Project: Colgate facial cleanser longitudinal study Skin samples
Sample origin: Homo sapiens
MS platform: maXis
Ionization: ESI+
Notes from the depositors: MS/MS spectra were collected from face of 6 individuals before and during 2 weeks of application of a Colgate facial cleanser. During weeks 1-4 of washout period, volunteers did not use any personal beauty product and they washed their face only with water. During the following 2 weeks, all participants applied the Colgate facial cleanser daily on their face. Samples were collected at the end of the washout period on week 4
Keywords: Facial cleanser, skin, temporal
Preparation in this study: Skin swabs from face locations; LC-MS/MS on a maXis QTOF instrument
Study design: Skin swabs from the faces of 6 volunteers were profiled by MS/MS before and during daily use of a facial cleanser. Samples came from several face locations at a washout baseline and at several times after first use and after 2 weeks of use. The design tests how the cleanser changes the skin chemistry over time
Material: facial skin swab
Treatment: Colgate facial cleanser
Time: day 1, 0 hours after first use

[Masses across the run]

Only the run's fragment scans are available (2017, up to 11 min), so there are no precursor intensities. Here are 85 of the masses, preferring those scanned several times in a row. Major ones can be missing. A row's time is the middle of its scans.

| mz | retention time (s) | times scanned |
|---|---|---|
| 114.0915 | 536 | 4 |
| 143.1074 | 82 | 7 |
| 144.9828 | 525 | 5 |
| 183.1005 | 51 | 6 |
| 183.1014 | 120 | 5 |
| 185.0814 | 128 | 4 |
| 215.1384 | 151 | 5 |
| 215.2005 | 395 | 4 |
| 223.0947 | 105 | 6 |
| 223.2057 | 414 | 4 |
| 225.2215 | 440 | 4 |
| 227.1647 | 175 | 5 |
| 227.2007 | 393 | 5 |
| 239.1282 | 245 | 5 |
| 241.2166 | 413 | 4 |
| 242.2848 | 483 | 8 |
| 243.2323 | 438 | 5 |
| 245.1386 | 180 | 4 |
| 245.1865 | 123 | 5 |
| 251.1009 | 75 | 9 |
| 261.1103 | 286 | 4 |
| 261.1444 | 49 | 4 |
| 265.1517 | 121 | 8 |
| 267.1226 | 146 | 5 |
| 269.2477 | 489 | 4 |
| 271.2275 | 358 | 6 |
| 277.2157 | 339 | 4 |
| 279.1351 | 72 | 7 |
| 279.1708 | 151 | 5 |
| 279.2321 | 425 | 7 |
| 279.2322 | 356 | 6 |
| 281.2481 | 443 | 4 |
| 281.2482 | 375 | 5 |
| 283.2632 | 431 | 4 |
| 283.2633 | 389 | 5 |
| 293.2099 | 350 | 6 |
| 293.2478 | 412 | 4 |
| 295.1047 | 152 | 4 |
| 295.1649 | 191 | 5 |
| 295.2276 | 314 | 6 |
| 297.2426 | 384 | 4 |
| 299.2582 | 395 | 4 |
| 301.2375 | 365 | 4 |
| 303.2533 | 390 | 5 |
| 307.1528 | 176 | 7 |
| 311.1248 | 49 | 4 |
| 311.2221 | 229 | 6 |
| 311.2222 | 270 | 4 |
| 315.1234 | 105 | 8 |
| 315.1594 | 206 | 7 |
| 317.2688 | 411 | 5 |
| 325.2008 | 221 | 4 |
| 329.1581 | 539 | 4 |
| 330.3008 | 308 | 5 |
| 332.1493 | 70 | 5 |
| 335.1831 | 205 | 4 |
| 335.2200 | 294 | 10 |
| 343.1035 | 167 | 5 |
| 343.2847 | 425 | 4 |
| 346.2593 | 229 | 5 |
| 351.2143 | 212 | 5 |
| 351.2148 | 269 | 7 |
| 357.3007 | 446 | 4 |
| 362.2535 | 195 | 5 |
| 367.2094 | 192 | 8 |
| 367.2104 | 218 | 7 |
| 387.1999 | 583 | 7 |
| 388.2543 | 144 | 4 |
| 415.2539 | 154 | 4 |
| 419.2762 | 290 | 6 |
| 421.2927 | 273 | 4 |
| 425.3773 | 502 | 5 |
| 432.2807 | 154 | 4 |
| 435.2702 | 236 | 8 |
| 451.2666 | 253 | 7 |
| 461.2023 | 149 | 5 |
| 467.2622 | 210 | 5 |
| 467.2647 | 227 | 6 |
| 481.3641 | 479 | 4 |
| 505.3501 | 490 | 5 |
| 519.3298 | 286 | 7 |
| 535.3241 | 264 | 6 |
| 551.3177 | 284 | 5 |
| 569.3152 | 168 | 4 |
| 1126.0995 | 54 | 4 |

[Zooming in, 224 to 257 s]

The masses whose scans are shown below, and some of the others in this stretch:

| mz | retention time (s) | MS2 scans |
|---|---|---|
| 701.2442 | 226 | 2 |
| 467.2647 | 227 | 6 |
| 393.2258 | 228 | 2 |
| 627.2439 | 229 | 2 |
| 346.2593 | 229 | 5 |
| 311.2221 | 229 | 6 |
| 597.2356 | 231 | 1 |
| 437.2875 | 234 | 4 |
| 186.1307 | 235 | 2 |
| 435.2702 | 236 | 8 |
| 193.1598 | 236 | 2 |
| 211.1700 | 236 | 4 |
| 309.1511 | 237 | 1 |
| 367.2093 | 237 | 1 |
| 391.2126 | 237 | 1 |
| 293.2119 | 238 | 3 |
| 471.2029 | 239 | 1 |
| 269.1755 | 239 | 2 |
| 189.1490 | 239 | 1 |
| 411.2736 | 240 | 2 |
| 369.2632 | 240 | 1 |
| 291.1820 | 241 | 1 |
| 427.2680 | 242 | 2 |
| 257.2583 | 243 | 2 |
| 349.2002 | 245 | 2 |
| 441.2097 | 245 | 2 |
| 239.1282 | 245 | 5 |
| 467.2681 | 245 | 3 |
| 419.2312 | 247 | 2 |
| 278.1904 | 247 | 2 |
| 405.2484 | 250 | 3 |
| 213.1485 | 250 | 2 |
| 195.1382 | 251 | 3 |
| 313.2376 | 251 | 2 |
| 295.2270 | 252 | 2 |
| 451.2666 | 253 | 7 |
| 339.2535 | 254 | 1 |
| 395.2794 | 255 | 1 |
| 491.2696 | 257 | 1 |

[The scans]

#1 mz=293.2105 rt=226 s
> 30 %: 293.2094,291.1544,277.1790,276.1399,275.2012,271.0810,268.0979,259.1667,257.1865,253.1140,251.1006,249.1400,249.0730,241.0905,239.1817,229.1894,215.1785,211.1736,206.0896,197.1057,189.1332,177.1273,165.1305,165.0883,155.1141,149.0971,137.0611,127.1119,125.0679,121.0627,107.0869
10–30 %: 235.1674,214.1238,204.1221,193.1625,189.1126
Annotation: Ion formula probably C18H29O3+.

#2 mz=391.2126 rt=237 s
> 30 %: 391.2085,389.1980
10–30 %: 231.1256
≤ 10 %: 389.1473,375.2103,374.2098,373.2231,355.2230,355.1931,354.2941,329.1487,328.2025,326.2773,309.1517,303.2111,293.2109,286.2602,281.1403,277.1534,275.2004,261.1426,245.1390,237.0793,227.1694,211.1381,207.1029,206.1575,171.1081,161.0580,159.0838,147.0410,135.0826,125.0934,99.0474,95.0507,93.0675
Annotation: Ion formula probably C22H31O6+. A better scan would help confirm this.

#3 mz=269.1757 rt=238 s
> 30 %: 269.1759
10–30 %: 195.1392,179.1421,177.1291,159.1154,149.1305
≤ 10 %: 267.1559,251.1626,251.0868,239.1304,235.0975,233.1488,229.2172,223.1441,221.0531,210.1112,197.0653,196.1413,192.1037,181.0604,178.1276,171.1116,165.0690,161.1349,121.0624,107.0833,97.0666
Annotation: Ion formula probably C15H25O4+.

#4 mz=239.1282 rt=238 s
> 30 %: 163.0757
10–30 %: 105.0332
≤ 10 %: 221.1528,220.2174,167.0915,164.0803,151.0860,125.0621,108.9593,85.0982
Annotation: Likely formula C13H18O4 ([M+H]+, ion C13H19O4+). A better scan would help confirm this. (p = 0.93).
Peak assignments:
  105.0332 = C7H5O+
  163.0757 = C10H11O2+
Structure candidates for C13H18O4 [M+H]+, most likely first:
  1-(2-hydroxypropoxy)propan-2-yl benzoate, CC(O)COCC(C)OC(=O)c1ccccc1, p=0.17
  1-(1-hydroxypropan-2-yloxy)propan-2-yl benzoate, CC(CO)OCC(C)OC(=O)c1ccccc1, p=0.08
  2-(2-hydroxypropoxy)propyl benzoate, CC(O)COC(C)COC(=O)c1ccccc1, p=0.08
  3-(3-hydroxypropoxy)propyl benzoate, O=C(OCCCOCCCO)c1ccccc1, p=0.05
  2-(1-hydroxypropan-2-yloxy)propyl benzoate, CC(CO)OC(C)COC(=O)c1ccccc1, p=0.04
  not listed, p=0.58

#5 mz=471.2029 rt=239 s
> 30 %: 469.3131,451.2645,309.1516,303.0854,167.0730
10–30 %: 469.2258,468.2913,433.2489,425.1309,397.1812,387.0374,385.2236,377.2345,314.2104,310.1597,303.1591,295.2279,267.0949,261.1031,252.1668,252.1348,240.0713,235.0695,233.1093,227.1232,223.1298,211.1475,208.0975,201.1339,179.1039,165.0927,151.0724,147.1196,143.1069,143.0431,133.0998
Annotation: Ion formula probably C26H31O8+. A better scan would help confirm this. Much of the strong signal is not assigned to this ion.

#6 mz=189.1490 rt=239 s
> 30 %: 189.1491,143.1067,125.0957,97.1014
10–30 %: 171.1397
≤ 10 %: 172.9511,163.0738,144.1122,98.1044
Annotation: Likely formula C10H20O3 ([M+H]+, ion C10H21O3+). (p = 0.98). Class: Fatty Acyls.
Peak assignments:
  97.1014 = C7H13+
  125.0957 = C8H13O+
  143.1067 = C8H15O2+
  189.1491 = C10H21O3+ (precursor)
Structure candidates for C10H20O3 [M+H]+, most likely first:
  ethyl 8-hydroxyoctanoate, CCOC(=O)CCCCCCCO, p=0.44
  r-ethyl-3-hydroxyoctanoate, CCCCCC(O)CC(=O)OCC, p=0.03
  not listed, p=0.53

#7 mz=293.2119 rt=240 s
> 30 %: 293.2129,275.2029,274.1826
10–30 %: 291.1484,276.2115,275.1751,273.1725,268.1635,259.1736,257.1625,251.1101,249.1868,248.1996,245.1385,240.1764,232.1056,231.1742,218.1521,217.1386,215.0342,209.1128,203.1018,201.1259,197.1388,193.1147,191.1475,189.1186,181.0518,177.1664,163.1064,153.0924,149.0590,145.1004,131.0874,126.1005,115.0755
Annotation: The ion is C18H29O3+. A better scan would help confirm this. Much of the strong signal is not assigned to this ion.

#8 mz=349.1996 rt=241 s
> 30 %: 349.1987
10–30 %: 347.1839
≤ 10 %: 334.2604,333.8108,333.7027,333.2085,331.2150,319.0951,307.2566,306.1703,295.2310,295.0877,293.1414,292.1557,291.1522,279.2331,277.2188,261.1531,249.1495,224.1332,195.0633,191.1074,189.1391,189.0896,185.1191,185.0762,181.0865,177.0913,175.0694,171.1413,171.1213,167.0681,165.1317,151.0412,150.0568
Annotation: Ion formula probably C20H29O5+.

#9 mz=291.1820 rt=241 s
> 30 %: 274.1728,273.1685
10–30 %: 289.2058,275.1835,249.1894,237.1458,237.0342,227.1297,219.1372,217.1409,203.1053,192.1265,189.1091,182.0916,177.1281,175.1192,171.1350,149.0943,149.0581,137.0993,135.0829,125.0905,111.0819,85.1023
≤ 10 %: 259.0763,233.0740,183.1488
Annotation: Ion formula probably C14H27O6+. A better scan would help confirm this.

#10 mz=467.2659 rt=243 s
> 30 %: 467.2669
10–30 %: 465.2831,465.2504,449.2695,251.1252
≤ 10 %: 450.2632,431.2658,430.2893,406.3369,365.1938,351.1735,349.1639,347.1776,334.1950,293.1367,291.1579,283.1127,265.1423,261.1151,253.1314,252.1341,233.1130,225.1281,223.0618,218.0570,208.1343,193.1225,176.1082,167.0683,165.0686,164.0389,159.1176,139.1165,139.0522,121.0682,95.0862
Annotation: Low-mass fragments fit 159.1176 C12H15+, 95.0862 C7H11+.

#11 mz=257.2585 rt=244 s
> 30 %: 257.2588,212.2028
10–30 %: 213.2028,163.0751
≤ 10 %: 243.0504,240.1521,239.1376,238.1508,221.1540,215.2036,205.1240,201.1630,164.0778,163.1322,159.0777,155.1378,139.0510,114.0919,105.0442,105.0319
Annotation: The ion is C15H33N2O+. A better scan would help confirm this.

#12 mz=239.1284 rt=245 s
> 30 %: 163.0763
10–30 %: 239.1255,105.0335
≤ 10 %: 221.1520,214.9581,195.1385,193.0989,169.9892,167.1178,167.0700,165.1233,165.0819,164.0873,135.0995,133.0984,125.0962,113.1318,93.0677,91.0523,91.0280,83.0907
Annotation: Likely formula C13H18O4 ([M+H]+, ion C13H19O4+). (p = 0.93). Class: Benzene and substituted derivatives. A better scan would help confirm this.
Peak assignments:
  105.0335 = C7H5O+
  125.0962 = C8H13O+
  163.0763 = C10H11O2+
  167.0700 = C9H11O3+
  195.1385 = C12H19O2+
  239.1255 = C13H19O4+ (precursor)

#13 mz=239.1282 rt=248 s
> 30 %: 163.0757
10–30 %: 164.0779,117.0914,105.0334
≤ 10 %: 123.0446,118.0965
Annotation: Likely formula C13H18O4 ([M+H]+, ion C13H19O4+). (p = 1.00). Class: Benzene and substituted derivatives.
Peak assignments:
  105.0334 = C7H5O+
  117.0914 = C6H13O2+
  163.0757 = C10H11O2+

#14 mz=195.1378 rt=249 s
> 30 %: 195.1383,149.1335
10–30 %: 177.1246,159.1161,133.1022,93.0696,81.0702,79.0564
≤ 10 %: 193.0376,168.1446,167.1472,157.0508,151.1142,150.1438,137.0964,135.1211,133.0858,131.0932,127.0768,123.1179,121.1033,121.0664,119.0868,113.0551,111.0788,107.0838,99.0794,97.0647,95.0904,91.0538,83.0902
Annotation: The ion is C12H19O2+. (p = 1.00).
Peak assignments:
  81.0702 = C6H9+
  91.0538 = C7H7+
  93.0696 = C7H9+
  97.0647 = C6H9O+
  99.0794 = C6H11O+
  123.1179 = C9H15+
  133.1022 = C10H13+
  137.0964 = C9H13O+
  149.1335 = C11H17+
  159.1161 = C12H15+
  195.1383 = C12H19O2+ (precursor)

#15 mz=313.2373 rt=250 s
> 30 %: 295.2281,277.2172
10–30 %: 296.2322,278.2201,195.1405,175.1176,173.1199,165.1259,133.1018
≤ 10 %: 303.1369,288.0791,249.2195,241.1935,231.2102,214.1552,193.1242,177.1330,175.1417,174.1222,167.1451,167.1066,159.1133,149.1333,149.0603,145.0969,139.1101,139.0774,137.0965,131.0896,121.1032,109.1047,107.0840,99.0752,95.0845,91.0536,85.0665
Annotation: The ion is C18H33O4+. (p = 1.00).
Peak assignments:
  91.0536 = C7H7+
  95.0845 = C7H11+
  107.0840 = C8H11+
  133.1018 = C10H13+
  137.0965 = C9H13O+
  149.0603 = C9H9O2+
  149.1333 = C11H17+
  165.1259 = C11H17O+
  167.1066 = C10H15O2+
  231.2102 = C17H27+
  241.1935 = C18H25+
  249.2195 = C17H29O+
  277.2172 = C18H29O2+
  295.2281 = C18H31O3+

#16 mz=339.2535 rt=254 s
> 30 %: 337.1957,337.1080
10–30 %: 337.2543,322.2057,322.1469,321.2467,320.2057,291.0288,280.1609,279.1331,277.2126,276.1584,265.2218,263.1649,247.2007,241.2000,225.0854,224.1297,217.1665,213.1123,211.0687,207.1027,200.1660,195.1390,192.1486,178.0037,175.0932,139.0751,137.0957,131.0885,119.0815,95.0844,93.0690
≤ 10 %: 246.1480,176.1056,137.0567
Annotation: Ion formula probably C20H35O4+. Much of the strong signal is not assigned to this ion.

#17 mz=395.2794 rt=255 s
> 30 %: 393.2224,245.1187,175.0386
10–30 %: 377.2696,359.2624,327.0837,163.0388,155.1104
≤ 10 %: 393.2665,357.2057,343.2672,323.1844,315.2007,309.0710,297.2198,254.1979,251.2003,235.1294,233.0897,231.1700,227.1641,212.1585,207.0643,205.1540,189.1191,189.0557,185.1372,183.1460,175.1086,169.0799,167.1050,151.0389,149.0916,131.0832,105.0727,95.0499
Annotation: Ion formula probably C23H39O5+. Much of the strong signal is not assigned to this ion.

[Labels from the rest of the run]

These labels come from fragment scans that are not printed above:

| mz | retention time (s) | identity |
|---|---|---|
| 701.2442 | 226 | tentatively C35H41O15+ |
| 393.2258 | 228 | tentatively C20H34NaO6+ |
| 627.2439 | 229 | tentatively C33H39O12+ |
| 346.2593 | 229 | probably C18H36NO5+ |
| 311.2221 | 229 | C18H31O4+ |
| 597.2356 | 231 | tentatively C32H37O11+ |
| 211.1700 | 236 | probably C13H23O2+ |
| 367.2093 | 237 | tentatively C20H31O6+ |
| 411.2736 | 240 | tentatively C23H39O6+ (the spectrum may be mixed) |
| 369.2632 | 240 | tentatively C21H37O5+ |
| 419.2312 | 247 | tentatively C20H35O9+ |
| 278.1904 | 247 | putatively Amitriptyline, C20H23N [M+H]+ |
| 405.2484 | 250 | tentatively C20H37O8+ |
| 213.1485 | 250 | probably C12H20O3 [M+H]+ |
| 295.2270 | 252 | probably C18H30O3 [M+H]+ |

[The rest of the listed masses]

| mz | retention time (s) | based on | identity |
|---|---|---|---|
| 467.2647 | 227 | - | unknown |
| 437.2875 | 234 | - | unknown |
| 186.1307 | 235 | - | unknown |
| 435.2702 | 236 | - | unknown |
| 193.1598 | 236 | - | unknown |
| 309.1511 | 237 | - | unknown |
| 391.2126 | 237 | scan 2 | tentatively C22H31O6+ |
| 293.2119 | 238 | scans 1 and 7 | tentatively C18H29O3+ |
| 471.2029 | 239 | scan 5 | tentatively C26H31O8+ (the spectrum may be mixed) |
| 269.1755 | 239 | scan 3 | tentatively C15H25O4+ |
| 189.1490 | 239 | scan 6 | probably C10H20O3 [M+H]+ |
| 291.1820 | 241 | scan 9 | tentatively C14H27O6+ |
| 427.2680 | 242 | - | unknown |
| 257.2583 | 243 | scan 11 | probably C15H33N2O+ |
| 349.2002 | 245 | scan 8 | tentatively C20H29O5+ |
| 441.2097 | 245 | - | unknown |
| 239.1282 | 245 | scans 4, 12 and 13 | probably C13H18O4 [M+H]+ |
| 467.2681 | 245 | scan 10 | unknown |
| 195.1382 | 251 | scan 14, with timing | probably [M+H-H2O]+ of the molecule that gives 213.1485 (C12H20O3) |
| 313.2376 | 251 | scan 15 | C18H33O4+ |
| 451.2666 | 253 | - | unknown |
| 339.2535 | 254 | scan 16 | tentatively C20H35O4+ (the spectrum may be mixed) |
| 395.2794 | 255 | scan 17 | tentatively C23H39O5+ (the spectrum may be mixed) |
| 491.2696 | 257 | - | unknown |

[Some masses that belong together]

- At 250 s, 2 masses probably come from one molecule, C12H20O3: 213.1485 [M+H]+ and 195.1382 [M+H-H2O]+.